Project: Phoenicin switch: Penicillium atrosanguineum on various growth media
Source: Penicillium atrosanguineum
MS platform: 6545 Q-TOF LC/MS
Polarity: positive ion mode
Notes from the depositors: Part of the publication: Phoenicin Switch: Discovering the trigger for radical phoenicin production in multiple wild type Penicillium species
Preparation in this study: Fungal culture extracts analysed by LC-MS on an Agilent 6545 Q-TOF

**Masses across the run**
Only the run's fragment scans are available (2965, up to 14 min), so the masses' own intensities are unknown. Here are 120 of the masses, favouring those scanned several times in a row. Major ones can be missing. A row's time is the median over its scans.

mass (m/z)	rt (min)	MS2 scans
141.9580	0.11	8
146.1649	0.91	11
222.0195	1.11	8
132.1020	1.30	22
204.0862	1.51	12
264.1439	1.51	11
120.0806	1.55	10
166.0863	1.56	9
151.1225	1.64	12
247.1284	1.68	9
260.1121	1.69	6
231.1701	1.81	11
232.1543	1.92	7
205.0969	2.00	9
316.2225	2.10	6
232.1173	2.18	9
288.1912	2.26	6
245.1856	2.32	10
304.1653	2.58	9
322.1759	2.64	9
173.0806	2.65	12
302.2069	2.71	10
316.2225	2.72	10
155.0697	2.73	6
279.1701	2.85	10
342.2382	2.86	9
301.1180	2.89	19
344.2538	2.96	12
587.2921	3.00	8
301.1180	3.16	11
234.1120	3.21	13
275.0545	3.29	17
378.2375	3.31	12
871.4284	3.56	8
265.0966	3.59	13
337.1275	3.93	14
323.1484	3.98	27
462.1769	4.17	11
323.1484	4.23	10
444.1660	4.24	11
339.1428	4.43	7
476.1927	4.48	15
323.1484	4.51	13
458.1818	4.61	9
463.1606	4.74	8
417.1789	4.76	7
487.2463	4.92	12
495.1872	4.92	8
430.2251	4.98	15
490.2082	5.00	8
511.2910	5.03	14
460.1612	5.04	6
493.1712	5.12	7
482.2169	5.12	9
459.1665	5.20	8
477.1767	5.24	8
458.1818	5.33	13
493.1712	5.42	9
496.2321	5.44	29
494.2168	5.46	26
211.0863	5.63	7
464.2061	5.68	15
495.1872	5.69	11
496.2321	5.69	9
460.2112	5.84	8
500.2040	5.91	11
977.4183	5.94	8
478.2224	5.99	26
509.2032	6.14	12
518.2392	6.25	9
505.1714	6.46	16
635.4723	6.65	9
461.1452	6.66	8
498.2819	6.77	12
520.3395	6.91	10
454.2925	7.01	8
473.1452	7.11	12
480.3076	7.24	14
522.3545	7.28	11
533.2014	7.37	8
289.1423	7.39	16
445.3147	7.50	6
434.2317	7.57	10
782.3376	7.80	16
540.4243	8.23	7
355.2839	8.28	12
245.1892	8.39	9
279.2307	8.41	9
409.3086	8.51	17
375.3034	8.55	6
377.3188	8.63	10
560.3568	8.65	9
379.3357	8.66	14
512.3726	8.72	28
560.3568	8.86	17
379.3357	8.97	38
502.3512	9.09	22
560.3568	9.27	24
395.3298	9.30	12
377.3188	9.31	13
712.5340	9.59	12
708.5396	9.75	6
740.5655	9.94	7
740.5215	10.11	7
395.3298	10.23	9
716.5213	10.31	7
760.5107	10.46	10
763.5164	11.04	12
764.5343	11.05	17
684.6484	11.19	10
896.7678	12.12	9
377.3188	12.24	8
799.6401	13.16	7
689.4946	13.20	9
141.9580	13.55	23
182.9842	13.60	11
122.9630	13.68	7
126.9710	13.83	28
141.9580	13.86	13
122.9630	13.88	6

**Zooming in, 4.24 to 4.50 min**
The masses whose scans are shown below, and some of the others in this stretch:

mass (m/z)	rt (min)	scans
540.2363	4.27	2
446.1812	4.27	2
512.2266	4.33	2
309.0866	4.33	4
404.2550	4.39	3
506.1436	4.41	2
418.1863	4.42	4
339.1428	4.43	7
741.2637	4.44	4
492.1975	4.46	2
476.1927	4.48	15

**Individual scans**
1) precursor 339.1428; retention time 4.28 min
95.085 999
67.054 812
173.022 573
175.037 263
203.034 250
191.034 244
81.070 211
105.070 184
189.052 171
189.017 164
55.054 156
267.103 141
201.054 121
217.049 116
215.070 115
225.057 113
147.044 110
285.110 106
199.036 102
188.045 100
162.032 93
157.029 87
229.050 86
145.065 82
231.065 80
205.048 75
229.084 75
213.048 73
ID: Ion C17H23O7+, likely [M+H]+ of C17H22O7; structure open.
Fragment ions:
- m/z 285.110 C17H17O4+ (loss of 3 H2O)
- m/z 205.048 C11H9O4+
- m/z 191.034 C10H7O4+
- m/z 147.044 C9H7O2+
- m/z 145.065 C10H9O+
- m/z 105.070 C8H9+
- m/z 95.085 C7H11+
- m/z 81.070 C6H9+
- m/z 67.054 C5H7+
- m/z 55.054 C4H7+

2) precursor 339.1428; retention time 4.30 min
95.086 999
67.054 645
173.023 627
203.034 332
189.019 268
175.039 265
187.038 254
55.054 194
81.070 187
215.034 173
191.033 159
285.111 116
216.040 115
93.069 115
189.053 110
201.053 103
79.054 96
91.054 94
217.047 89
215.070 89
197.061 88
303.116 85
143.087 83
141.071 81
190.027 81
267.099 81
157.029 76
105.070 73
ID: Ion C17H23O7+, likely [M+H]+ of C17H22O7; structure open.
Fragment ions:
- m/z 285.111 C17H17O4+ (loss of 3 H2O)
- m/z 191.033 C10H7O4+
- m/z 175.039 C10H7O3+
- m/z 105.070 C8H9+
- m/z 95.086 C7H11+
- m/z 93.069 C7H9+
- m/z 91.054 C7H7+
- m/z 81.070 C6H9+
- m/z 79.054 C6H7+
- m/z 67.054 C5H7+
- m/z 55.054 C4H7+

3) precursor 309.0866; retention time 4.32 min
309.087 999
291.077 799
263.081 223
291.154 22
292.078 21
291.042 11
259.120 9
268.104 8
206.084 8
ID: [M+H]+ of C17H12N2O4; best candidate, uncertain: Flazin, O=C(O)c1cc2c([nH]c3ccccc32)c(-c2ccc(CO)o2)n1.
Structure candidates for C17H12N2O4 [M+H]+, most likely first:
- 69% Flazin, O=C(O)c1cc2c([nH]c3ccccc32)c(-c2ccc(CO)o2)n1
- 6% Chaetominedione, O=c1[nH]c(=O)c(-c2ccc(CO)o2)c2[nH]c3ccccc3cc1-2
- 3% O=C(O)c1ccc2c(=O)n3c(c(O)c2n1)-c1ccccc1CC3
- 3% O=C1c2ncccc2-c2[nH]c(=O)c3cc(CO)c(CO)cc3c21
- 19% other
Fragment ions:
- m/z 309.087 C17H13N2O4+ (precursor)
- m/z 291.077 C17H11N2O3+ (loss of H2O)
- m/z 263.081 C16H11N2O2+ (loss of CH2O2)

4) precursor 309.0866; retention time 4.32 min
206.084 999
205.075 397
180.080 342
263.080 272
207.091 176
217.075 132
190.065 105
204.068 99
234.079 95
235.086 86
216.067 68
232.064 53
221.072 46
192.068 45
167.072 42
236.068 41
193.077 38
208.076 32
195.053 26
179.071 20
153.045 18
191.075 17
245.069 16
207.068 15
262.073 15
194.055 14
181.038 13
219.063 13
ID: Ion C17H13N2O4+, likely [M+H]+ of C17H12N2O4; structure open.
Structure candidates for C17H12N2O4 [M+H]+, most likely first:
- 47% Flazin, O=C(O)c1cc2c([nH]c3ccccc32)c(-c2ccc(CO)o2)n1
- 8% O=C1c2ccncc2-c2[nH]c(=O)c3cc(CO)c(CO)cc3c21
- 7% O=C1c2ncccc2-c2[nH]c(=O)c3cc(CO)c(CO)cc3c21
- 6% O=C1c2cnccc2-c2[nH]c(=O)c3cc(CO)c(CO)cc3c21
- 3% Cc1c(C(=O)O)cc2n(c1=O)C(O)c1cc3ccccc3nc1-2 (in silico)
- 29% other
Fragment ions:
- m/z 263.080 C16H11N2O2+ (loss of CH2O2)
- m/z 235.086 C15H11N2O+ (loss of C2H2O3)
- m/z 217.075 C15H9N2+ (loss of C2H4O4)
- m/z 207.091 C14H11N2+
- m/z 206.084 C14H10N2+•
- m/z 205.075 C14H9N2+
- m/z 190.065 C14H8N+
- m/z 180.080 C13H10N+

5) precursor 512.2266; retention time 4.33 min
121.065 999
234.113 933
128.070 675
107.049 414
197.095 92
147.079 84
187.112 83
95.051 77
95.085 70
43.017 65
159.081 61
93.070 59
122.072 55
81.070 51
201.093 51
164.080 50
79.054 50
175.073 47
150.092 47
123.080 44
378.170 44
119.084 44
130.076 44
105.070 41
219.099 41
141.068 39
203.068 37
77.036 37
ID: Best ion formula, uncertain: C28H34NO8+.
Fragment ions:
- m/z 378.170 C23H24NO4+
- m/z 234.113 C13H16NO3+
- m/z 187.112 C13H15O+
- m/z 159.081 C11H11O+
- m/z 150.092 C9H12NO+
- m/z 147.079 C10H11O+
- m/z 128.070 C6H10NO2+
- m/z 123.080 C8H11O+
- m/z 121.065 C8H9O+
- m/z 119.084 C9H11+
- m/z 107.049 C7H7O+
- m/z 105.070 C8H9+
- m/z 95.085 C7H11+
- m/z 93.070 C7H9+
- m/z 81.070 C6H9+
- m/z 79.054 C6H7+
- m/z 43.017 C2H3O+

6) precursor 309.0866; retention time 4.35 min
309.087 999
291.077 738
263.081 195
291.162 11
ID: Ion C17H13N2O4+, likely [M+H]+ of C17H12N2O4; structure open.
Structure candidates for C17H12N2O4 [M+H]+, most likely first:
- 43% Flazin, O=C(O)c1cc2c([nH]c3ccccc32)c(-c2ccc(CO)o2)n1
- 8% Chaetominedione, O=c1[nH]c(=O)c(-c2ccc(CO)o2)c2[nH]c3ccccc3cc1-2
- 4% O=C(O)CN1C(=O)c2ccccc2N2C(=O)c3ccccc3C12
- 45% other
Fragment ions:
- m/z 309.087 C17H13N2O4+ (precursor)
- m/z 291.077 C17H11N2O3+ (loss of H2O)
- m/z 263.081 C16H11N2O2+ (loss of CH2O2)

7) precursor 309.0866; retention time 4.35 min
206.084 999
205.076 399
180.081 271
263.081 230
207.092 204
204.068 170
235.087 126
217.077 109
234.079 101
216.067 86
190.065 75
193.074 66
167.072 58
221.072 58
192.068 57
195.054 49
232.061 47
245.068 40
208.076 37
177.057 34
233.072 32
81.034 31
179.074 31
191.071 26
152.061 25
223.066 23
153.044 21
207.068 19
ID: Ion C17H13N2O4+, likely [M+H]+ of C17H12N2O4; structure open.
Structure candidates for C17H12N2O4 [M+H]+, most likely first:
- 47% Flazin, O=C(O)c1cc2c([nH]c3ccccc32)c(-c2ccc(CO)o2)n1
- 8% O=C1c2ccncc2-c2[nH]c(=O)c3cc(CO)c(CO)cc3c21
- 7% O=C1c2ncccc2-c2[nH]c(=O)c3cc(CO)c(CO)cc3c21
- 6% O=C1c2cnccc2-c2[nH]c(=O)c3cc(CO)c(CO)cc3c21
- 3% Cc1c(C(=O)O)cc2n(c1=O)C(O)c1cc3ccccc3nc1-2 (in silico)
- 29% other
Fragment ions:
- m/z 263.081 C16H11N2O2+ (loss of CH2O2)
- m/z 235.087 C15H11N2O+ (loss of C2H2O3)
- m/z 234.079 C15H10N2O+•
- m/z 207.092 C14H11N2+
- m/z 206.084 C14H10N2+•
- m/z 205.076 C14H9N2+
- m/z 204.068 C14H8N2+•
- m/z 195.054 C12H7N2O+
- m/z 190.065 C14H8N+
- m/z 180.081 C13H10N+

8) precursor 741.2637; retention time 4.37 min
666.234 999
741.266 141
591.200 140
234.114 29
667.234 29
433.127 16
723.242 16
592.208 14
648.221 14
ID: Candidate ion formulas, none certain: C40H41N2O12+, score 0.13. Losses from the precursor: C2H5NO2 to 666.234.

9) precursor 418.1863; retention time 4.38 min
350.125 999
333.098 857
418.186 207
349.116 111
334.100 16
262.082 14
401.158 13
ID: Ion C23H24N5O3+, likely [M+H]+ of C23H23N5O3; structure open. This scan alone may not settle the call.
Fragment ions:
- m/z 418.186 C23H24N5O3+ (precursor)
- m/z 350.125 C18H16N5O3+ (loss of C5H8)
- m/z 349.116 C18H15N5O3+•
- m/z 333.098 C18H13N4O3+ (loss of C5H11N)

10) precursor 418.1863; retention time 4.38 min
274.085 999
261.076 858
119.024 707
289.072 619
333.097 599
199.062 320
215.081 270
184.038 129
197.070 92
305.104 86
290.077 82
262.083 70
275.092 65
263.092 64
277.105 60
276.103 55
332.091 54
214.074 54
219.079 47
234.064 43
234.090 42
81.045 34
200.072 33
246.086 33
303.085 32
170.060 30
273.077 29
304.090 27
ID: Ion C23H24N5O3+, likely [M+H]+ of C23H23N5O3; structure open.
Fragment ions:
- m/z 333.097 C18H13N4O3+ (loss of C5H11N)
- m/z 305.104 C17H13N4O2+
- m/z 289.072 C16H9N4O2+
- m/z 275.092 C16H11N4O+
- m/z 274.085 C16H10N4O+•
- m/z 263.092 C15H11N4O+
- m/z 261.076 C15H9N4O+
- m/z 234.090 C16H12NO+
- m/z 215.081 C12H11N2O2+
- m/z 199.062 C10H7N4O+
- m/z 197.070 C12H9N2O+

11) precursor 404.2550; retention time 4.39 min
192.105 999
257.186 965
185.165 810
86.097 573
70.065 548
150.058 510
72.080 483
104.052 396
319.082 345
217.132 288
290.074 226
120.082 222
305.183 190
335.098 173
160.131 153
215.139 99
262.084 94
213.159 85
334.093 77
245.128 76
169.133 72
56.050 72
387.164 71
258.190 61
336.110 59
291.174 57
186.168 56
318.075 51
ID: Small ions: 169.133 C9H17N2O+, 86.097 C5H12N+, 72.080 C4H10N+, 70.065 C4H8N+, 56.050 C3H6N+.

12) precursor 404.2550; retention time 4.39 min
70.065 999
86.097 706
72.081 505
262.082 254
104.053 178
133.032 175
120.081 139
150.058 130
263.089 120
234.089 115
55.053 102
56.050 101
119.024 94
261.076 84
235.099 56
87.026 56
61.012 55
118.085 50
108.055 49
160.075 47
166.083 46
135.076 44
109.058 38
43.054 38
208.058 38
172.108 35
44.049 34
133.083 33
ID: Small ions: 120.081 C8H10N+, 86.097 C5H12N+, 72.081 C4H10N+, 70.065 C4H8N+, 56.050 C3H6N+.

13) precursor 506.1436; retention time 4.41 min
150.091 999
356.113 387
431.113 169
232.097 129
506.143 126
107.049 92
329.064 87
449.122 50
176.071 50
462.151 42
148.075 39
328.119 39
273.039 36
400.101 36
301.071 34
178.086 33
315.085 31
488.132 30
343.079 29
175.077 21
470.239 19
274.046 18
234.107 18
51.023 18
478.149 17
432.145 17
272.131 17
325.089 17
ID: Best ion formula, uncertain: C27H24NO9+.
Fragment ions:
- m/z 506.143 C27H24NO9+ (precursor)
- m/z 449.122 C25H21O8+ (loss of C2H3NO)
- m/z 431.113 C25H19O7+ (loss of C2H5NO2)
- m/z 356.113 C19H18NO6+
- m/z 329.064 C17H13O7+
- m/z 232.097 C13H14NO3+
- m/z 176.071 C10H10NO2+
- m/z 150.091 C9H12NO+
- m/z 107.049 C7H7O+

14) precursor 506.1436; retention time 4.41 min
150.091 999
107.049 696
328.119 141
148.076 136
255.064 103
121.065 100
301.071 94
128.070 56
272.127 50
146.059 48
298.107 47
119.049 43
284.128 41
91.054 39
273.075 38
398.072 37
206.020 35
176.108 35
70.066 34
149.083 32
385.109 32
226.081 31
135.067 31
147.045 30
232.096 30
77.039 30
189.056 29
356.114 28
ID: Candidate ion formulas, none certain: C27H24NO9+, score 0.75. If C27H24NO9+: fragments: 328.119 C18H18NO5+, 301.071 C16H13O6+, 298.107 C17H16NO4+, 284.128 C17H18NO3+, 272.127 C16H18NO3+, 255.064 C15H11O4+, 150.091 C9H12NO+, 148.076 C9H10NO+, 146.059 C9H8NO+, 128.070 C6H10NO2+, 121.065 C8H9O+, 119.049 C8H7O+, 107.049 C7H7O+.

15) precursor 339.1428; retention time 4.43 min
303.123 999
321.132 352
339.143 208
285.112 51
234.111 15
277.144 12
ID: Ion C17H23O7+, likely [M+H]+ of C17H22O7; structure open.
Fragment ions:
- m/z 339.143 C17H23O7+ (precursor)
- m/z 321.132 C17H21O6+ (loss of H2O)
- m/z 303.123 C17H19O5+ (loss of 2 H2O)
- m/z 285.112 C17H17O4+ (loss of 3 H2O)

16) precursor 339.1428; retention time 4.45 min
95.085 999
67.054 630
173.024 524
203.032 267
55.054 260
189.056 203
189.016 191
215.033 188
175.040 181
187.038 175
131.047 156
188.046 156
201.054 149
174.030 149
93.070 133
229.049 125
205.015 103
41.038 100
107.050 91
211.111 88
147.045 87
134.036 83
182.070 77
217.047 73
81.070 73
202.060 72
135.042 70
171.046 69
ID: Ion C17H23O7+, likely [M+H]+ of C17H22O7; structure open.
Fragment ions:
- m/z 211.111 C15H15O+
- m/z 188.046 C11H8O3+•
- m/z 147.045 C9H7O2+
- m/z 107.050 C7H7O+
- m/z 95.085 C7H11+
- m/z 93.070 C7H9+
- m/z 81.070 C6H9+
- m/z 67.054 C5H7+
- m/z 55.054 C4H7+
- m/z 41.038 C3H5+

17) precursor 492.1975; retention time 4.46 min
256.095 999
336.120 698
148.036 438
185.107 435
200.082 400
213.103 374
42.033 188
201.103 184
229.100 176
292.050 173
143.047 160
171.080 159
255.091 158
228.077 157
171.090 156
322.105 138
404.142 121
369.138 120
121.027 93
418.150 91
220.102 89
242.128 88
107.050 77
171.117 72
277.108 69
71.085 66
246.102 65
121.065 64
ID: Best ion formula, uncertain: C26H31NNaO7+. Another ion of the same compound would help confirm this.
Fragment ions:
- m/z 336.120 C18H19NNaO4+
- m/z 256.095 C15H14NO3+
- m/z 228.077 C14H12O3+•
- m/z 171.117 C13H15+
- m/z 171.080 C12H11O+
- m/z 148.036 C6H7NNaO2+
- m/z 143.047 C8H8NaO+
- m/z 121.065 C8H9O+
- m/z 107.050 C7H7O+
- m/z 71.085 C5H11+
- m/z 42.033 C2H4N+

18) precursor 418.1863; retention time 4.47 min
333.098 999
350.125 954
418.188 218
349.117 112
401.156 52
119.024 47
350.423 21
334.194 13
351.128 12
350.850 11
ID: Ion C23H24N5O3+, likely [M+H]+ of C23H23N5O3; structure open. This scan alone may not settle the call.
Fragment ions:
- m/z 418.188 C23H24N5O3+ (precursor)
- m/z 350.125 C18H16N5O3+ (loss of C5H8)
- m/z 349.117 C18H15N5O3+•
- m/z 333.098 C18H13N4O3+ (loss of C5H11N)

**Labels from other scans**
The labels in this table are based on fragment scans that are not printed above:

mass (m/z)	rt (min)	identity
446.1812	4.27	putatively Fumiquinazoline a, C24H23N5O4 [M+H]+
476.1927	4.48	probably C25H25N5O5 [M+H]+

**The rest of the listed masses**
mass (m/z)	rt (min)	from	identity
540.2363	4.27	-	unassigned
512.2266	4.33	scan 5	tentatively C28H34NO8+
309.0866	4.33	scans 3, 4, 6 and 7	tentatively Flazin, C17H12N2O4 [M+H]+
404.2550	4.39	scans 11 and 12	unassigned
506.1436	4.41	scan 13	tentatively C27H24NO9+
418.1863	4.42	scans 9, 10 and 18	probably C23H23N5O3 [M+H]+
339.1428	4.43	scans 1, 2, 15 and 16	probably C17H22O7 [M+H]+
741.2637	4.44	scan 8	unassigned
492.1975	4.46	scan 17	tentatively C26H31NNaO7+